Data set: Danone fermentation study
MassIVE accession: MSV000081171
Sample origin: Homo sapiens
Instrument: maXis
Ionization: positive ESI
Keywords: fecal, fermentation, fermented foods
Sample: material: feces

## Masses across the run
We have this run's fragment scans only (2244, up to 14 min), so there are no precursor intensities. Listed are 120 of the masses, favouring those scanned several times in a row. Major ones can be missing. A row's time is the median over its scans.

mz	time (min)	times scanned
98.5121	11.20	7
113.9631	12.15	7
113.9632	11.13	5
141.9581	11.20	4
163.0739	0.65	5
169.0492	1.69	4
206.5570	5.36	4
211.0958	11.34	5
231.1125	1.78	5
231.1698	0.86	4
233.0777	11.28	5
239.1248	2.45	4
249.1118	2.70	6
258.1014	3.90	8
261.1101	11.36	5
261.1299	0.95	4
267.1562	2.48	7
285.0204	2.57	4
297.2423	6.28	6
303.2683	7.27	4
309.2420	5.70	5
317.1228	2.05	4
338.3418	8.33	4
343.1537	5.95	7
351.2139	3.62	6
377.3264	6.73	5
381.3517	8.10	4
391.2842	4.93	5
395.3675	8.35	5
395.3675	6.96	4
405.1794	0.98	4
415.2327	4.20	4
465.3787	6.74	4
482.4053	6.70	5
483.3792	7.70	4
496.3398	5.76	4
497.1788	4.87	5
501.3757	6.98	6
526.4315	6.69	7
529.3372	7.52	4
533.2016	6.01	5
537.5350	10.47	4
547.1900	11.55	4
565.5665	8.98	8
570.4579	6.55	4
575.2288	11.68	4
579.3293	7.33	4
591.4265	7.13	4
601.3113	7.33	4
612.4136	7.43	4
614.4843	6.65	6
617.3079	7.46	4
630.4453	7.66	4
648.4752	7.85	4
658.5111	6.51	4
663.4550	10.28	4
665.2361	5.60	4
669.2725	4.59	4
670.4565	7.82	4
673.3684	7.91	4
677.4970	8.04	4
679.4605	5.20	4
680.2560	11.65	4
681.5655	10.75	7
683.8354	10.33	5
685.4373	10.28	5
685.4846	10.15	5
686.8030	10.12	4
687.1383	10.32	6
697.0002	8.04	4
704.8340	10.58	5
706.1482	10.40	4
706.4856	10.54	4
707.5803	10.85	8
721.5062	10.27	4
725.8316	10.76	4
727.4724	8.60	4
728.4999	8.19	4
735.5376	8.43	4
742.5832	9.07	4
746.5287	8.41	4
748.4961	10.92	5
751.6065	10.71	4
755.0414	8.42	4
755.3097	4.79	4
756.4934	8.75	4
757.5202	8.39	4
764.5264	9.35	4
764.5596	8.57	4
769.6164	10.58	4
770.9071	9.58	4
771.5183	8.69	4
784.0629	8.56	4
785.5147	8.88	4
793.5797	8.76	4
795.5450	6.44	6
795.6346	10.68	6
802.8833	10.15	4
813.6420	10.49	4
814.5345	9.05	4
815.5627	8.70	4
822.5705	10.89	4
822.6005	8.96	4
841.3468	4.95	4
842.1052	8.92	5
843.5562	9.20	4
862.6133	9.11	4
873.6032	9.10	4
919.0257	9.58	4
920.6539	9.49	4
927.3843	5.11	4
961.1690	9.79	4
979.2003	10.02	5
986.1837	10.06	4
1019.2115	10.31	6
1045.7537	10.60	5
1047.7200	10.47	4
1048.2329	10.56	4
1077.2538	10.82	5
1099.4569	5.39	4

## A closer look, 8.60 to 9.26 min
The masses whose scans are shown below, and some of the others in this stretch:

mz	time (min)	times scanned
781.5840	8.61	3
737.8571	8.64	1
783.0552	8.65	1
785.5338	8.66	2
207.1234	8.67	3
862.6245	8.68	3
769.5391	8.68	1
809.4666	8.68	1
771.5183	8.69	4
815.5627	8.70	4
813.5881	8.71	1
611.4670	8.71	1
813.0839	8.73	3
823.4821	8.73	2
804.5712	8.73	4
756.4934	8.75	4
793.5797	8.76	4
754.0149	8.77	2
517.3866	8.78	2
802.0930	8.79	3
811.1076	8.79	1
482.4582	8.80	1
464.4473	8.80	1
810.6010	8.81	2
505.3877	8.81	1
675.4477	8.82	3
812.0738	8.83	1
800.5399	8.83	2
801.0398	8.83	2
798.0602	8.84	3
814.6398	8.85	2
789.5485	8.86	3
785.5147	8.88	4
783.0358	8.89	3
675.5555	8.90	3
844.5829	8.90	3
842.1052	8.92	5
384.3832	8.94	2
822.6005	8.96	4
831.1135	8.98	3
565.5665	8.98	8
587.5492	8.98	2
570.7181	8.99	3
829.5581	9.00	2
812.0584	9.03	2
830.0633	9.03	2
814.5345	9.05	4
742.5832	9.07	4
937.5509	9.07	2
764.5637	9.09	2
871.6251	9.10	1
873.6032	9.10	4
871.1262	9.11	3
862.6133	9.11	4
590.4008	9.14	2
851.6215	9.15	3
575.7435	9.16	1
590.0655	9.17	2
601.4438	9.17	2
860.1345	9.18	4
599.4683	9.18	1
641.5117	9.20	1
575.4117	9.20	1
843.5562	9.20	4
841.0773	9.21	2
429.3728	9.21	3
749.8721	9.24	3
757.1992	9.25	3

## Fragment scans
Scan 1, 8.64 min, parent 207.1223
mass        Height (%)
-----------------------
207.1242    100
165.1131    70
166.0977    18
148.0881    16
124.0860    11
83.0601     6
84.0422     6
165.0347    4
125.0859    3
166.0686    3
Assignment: Ion C10H15N4O+, likely [M+H]+ of C10H14N4O; structure open.
Peak formulas, by exact mass:
- 83.0601: C4H7N2+
- 124.0860: C6H10N3+ (C4H5NO lost)
- 165.1131: C8H13N4+ (C2H2O lost)
- 166.0977: C8H12N3O+ (C2H3N lost)
- 207.1242: precursor

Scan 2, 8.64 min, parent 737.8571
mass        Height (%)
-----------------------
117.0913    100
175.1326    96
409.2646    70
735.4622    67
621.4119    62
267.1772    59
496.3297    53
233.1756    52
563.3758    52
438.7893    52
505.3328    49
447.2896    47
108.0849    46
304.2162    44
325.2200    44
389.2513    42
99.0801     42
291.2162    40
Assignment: By mass alone: 117.0913 C6H13O2+.

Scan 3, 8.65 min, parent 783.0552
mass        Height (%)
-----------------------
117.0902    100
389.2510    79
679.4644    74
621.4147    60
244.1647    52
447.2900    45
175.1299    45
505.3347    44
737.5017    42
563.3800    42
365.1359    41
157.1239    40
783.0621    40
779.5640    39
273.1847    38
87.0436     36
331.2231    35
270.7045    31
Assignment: By mass alone: 87.0436 C4H7O2+.

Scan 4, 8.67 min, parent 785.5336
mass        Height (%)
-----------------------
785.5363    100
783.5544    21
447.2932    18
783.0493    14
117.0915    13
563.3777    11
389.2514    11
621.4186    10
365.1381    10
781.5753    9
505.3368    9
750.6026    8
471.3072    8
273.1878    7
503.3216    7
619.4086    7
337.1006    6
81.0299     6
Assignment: By mass alone: 117.0915 C6H13O2+.

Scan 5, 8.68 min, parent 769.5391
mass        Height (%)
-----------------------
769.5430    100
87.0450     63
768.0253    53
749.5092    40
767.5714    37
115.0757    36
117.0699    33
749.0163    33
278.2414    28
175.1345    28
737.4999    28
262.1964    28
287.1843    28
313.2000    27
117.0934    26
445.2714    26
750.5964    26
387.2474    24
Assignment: By mass alone: 117.0699 C9H9+, 115.0757 C6H11O2+.

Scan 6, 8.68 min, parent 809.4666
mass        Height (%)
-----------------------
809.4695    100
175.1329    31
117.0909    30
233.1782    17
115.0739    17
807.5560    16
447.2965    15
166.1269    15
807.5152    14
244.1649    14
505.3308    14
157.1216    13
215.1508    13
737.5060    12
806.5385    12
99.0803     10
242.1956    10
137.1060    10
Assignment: Ion formula probably C43H69O14+. A better scan would help confirm this.

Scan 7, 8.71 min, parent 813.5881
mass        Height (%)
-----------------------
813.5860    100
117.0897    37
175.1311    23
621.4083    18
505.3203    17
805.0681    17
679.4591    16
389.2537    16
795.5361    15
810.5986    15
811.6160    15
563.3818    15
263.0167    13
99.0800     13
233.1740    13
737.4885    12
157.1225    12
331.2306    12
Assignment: By mass alone: 157.1225 C9H17O2+.

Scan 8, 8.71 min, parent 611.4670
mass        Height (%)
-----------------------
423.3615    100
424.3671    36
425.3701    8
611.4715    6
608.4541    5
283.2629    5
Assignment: Ion formula probably C39H63O5+.
Peak formulas, by exact mass:
- 283.2629: C18H35O2+
- 423.3615: C30H47O+
- 611.4715: precursor
Ranked candidates for C39H62O5 [M+H]+:
- COC(C)(C)CCCC(C)(O)C1CCC2(C)C1C(OC(=O)c1ccccc1C)CC1C3(C)CCC(O)C(C)(C)C3CCC12C (20%)
- COC(C)(C)CCCC(C)(O)C1CCC2(C)C1C(O)CC1C3(C)CCC(OC(=O)c4cccc(C)c4)C(C)(C)C3CCC12C (11%)
- COC(C)(C)CCCC(C)(O)C1CCC2(C)C1C(O)CC1C3(C)CCC(OC(=O)c4ccccc4C)C(C)(C)C3CCC12C (9%)
- not listed (60%)

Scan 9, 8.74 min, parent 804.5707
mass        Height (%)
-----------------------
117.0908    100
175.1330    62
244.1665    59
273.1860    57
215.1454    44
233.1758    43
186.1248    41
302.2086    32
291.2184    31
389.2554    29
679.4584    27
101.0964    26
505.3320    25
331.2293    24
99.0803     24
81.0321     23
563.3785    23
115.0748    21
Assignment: By mass alone: 101.0964 C6H13O+.

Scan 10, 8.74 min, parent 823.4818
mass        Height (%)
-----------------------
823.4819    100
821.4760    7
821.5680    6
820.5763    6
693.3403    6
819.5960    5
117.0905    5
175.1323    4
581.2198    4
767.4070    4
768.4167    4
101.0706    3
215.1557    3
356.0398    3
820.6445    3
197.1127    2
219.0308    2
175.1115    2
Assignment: Ion formula probably C42H72NaO14+. A better scan would help confirm this.

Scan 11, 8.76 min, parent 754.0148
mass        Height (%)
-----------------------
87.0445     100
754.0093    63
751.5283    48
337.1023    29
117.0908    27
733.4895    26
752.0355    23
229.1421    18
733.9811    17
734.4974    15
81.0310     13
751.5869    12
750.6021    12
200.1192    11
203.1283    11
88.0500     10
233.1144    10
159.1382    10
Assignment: By mass alone: 159.1382 C9H19O2+, 87.0445 C4H7O2+.

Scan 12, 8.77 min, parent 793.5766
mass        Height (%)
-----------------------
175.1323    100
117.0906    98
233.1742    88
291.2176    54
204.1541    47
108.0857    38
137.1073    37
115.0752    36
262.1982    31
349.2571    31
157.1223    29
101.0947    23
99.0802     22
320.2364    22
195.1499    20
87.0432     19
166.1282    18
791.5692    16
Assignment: By mass alone: 157.1223 C9H17O2+, 137.1073 C8H13N2+, 87.0432 C4H7O2+.

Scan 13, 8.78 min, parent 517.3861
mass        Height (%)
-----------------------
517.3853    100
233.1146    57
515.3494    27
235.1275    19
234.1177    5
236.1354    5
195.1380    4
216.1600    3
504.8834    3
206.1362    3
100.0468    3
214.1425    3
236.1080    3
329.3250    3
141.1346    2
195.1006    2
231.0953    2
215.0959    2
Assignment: Ion C30H54NaO5+, likely [M+Na]+ of C30H54O5; structure open. A better scan would help confirm this.
Peak formulas, by exact mass:
- 195.1006: C11H15O3+
- 195.1380: C12H19O2+
- 233.1146: C12H18NaO3+
- 517.3853: precursor

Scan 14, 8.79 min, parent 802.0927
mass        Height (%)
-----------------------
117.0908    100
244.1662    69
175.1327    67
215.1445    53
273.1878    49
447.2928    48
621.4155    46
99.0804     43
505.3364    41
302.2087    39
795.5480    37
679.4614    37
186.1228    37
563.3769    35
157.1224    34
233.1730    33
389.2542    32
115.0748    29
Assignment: By mass alone: 157.1224 C9H17O2+.

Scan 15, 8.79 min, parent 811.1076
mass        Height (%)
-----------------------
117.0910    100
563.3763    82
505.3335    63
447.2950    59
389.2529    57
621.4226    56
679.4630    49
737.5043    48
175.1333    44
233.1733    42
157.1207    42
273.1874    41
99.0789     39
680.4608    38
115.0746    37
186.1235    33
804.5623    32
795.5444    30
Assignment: By mass alone: 117.0910 C6H13O2+.

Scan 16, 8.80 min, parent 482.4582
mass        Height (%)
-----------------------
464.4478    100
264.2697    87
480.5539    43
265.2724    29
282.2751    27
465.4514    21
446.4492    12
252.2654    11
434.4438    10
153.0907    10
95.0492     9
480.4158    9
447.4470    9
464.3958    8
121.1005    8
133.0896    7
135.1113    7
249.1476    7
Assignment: Ion C30H60NO3+, likely [M+H]+ of C30H59NO3; structure open. A better scan would help confirm this.
Peak formulas, by exact mass:
- 95.0492: C6H7O+
- 121.1005: C9H13+
- 153.0907: C9H13O2+
- 264.2697: C18H34N+
- 464.4478: C30H58NO2+ (H2O lost)

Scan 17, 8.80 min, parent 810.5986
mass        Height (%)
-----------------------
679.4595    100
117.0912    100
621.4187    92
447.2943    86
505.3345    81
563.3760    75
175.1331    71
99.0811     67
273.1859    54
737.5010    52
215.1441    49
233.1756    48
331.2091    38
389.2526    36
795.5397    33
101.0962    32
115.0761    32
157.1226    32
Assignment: By mass alone: 157.1226 C9H17O2+, 117.0912 C6H13O2+, 115.0761 C6H11O2+, 101.0962 C6H13O+, 99.0811 C6H11O+.

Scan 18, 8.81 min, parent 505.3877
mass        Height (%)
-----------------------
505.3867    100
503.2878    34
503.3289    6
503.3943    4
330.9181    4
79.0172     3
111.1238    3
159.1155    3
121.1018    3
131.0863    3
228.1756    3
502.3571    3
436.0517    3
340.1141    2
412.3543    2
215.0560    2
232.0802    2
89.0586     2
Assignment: By mass alone: 131.0863 C10H11+, 121.1018 C9H13+, 89.0586 C4H9O2+, 79.0172 C5H3O+.

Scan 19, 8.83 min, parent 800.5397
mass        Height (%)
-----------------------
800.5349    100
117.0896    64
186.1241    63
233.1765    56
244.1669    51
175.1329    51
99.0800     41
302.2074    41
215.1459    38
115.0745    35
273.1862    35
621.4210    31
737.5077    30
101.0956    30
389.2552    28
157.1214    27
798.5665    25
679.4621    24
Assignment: No confident match or formula.

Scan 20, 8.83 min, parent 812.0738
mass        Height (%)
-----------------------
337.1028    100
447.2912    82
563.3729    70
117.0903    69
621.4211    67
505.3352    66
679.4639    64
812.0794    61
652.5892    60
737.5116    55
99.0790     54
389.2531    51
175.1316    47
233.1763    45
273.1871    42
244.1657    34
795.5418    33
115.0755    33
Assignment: By mass alone: 115.0755 C6H11O2+.

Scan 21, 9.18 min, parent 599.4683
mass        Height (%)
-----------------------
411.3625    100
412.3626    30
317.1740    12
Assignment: Ion C38H63O5+, likely [M+H]+ of C38H62O5; structure open.
Peak formulas, by exact mass:
- 317.1740: C19H25O4+
- 411.3625: C29H47O+
Ranked candidates for C38H62O5 [M+H]+:
- CCC(CCC(C)C1CCC2C3C(=O)C=C4CC(OC(=O)CCCCCCCC(=O)O)CCC4(C)C3CCC12C)C(C)C (in silico) (15%)
- not listed (85%)

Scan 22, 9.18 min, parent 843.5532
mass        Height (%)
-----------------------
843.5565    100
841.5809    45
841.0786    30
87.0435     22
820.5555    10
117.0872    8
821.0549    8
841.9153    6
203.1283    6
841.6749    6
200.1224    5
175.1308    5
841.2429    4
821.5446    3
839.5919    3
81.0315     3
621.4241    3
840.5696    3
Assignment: By mass alone: 87.0435 C4H7O2+.

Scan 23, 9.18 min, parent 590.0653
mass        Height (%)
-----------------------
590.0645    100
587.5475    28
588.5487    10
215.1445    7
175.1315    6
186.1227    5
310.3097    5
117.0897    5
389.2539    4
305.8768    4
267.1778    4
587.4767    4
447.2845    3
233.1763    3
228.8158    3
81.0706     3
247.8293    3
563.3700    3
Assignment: Likely inorganic or metal-containing ion. A better scan would help confirm this.

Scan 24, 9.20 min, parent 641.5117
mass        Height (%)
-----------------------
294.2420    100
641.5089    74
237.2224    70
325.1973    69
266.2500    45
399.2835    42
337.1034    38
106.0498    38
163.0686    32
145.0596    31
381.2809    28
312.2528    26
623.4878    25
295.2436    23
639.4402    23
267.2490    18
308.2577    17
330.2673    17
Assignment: Ion C36H69N2O7+, likely [M+H]+ of C36H68N2O7; structure open.

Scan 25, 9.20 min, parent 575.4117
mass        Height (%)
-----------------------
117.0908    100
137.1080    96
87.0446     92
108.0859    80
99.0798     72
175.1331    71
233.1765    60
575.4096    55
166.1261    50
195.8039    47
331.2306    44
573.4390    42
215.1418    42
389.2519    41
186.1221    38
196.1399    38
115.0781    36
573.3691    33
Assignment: By mass alone: 137.1080 C8H13N2+, 87.0446 C4H7O2+.

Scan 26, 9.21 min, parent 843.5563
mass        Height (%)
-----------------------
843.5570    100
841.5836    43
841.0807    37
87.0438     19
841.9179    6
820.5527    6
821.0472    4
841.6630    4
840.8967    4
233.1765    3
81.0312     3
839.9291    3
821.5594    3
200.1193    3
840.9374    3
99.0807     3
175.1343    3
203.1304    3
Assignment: By mass alone: 99.0807 C6H11O+, 87.0438 C4H7O2+.

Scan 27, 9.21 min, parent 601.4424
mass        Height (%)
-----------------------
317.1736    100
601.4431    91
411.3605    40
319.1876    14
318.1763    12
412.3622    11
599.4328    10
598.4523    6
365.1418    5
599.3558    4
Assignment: Ion formula probably C37H61O6+. A better scan would help confirm this.
Peak formulas, by exact mass:
- 317.1736: C19H25O4+
- 411.3605: C29H47O+
- 601.4431: precursor

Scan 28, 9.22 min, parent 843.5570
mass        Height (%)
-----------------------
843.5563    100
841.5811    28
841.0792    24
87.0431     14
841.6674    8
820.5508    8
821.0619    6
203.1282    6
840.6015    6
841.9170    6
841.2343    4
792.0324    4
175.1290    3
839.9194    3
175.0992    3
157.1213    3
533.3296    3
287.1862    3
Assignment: By mass alone: 87.0431 C4H7O2+.

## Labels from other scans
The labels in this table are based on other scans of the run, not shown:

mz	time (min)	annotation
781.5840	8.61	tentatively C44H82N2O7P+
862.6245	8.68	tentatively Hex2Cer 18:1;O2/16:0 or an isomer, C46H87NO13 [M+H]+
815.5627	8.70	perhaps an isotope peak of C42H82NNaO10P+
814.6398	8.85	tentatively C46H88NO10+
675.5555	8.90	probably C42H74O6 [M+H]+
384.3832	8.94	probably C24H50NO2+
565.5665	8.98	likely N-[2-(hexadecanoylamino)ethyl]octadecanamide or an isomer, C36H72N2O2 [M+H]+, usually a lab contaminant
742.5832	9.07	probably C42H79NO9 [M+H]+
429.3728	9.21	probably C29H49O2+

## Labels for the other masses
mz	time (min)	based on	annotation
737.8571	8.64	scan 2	no label
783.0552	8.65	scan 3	no label
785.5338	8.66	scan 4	no label
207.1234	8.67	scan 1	probably C10H14N4O [M+H]+
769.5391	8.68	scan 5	no label
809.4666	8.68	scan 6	tentatively C43H69O14+
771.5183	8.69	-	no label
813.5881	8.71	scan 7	no label
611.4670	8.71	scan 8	tentatively C39H63O5+
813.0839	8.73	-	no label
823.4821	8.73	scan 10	tentatively C42H72NaO14+
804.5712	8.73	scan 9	no label
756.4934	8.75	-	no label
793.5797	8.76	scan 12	no label
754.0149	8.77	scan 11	no label
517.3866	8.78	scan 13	probably C30H54O5 [M+Na]+
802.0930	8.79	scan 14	no label
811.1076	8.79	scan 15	no label
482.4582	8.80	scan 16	probably C30H59NO3 [M+H]+
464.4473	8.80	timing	probably [M+H-H2O]+ of the molecule that gives 482.4582 (C30H59NO3)
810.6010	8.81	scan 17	no label
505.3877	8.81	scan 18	no label
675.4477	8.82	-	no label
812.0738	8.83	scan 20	no label
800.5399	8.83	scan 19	no label
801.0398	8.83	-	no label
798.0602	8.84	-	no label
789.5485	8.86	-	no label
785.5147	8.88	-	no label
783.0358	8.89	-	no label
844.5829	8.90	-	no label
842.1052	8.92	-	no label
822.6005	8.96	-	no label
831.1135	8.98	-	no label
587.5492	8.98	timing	probably [M+Na]+ of the molecule that gives 565.5665 (likely N-[2-(hexadecanoylamino)ethyl]octadecanamide or an isomer), usually a lab contaminant
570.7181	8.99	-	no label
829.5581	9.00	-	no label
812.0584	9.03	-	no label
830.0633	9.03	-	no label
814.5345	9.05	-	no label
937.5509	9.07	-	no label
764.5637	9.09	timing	probably [M+Na]+ of the molecule that gives 742.5832 (C42H79NO9)
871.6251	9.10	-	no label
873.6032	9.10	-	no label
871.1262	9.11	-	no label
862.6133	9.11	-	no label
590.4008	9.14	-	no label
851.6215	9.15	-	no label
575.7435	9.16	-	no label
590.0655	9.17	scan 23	probably an inorganic or metal-containing ion
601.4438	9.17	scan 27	tentatively C37H61O6+
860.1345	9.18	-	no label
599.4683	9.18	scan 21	probably C38H62O5 [M+H]+
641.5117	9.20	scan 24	probably C36H68N2O7 [M+H]+
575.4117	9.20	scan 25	no label
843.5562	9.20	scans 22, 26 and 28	no label
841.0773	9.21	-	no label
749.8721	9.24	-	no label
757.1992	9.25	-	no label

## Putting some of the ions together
- At 8.80 min, 2 masses probably come from one molecule, C30H59NO3: 482.4582 [M+H]+ and 464.4473 [M+H-H2O]+.
- At 8.98 min, 2 masses probably come from one molecule, likely N-[2-(hexadecanoylamino)ethyl]octadecanamide or an isomer (C36H72N2O2), usually a lab contaminant: 565.5665 [M+H]+ and 587.5492 [M+Na]+.
- At 9.07 min, 2 masses probably come from one molecule, C42H79NO9: 742.5832 [M+H]+ and 764.5637 [M+Na]+.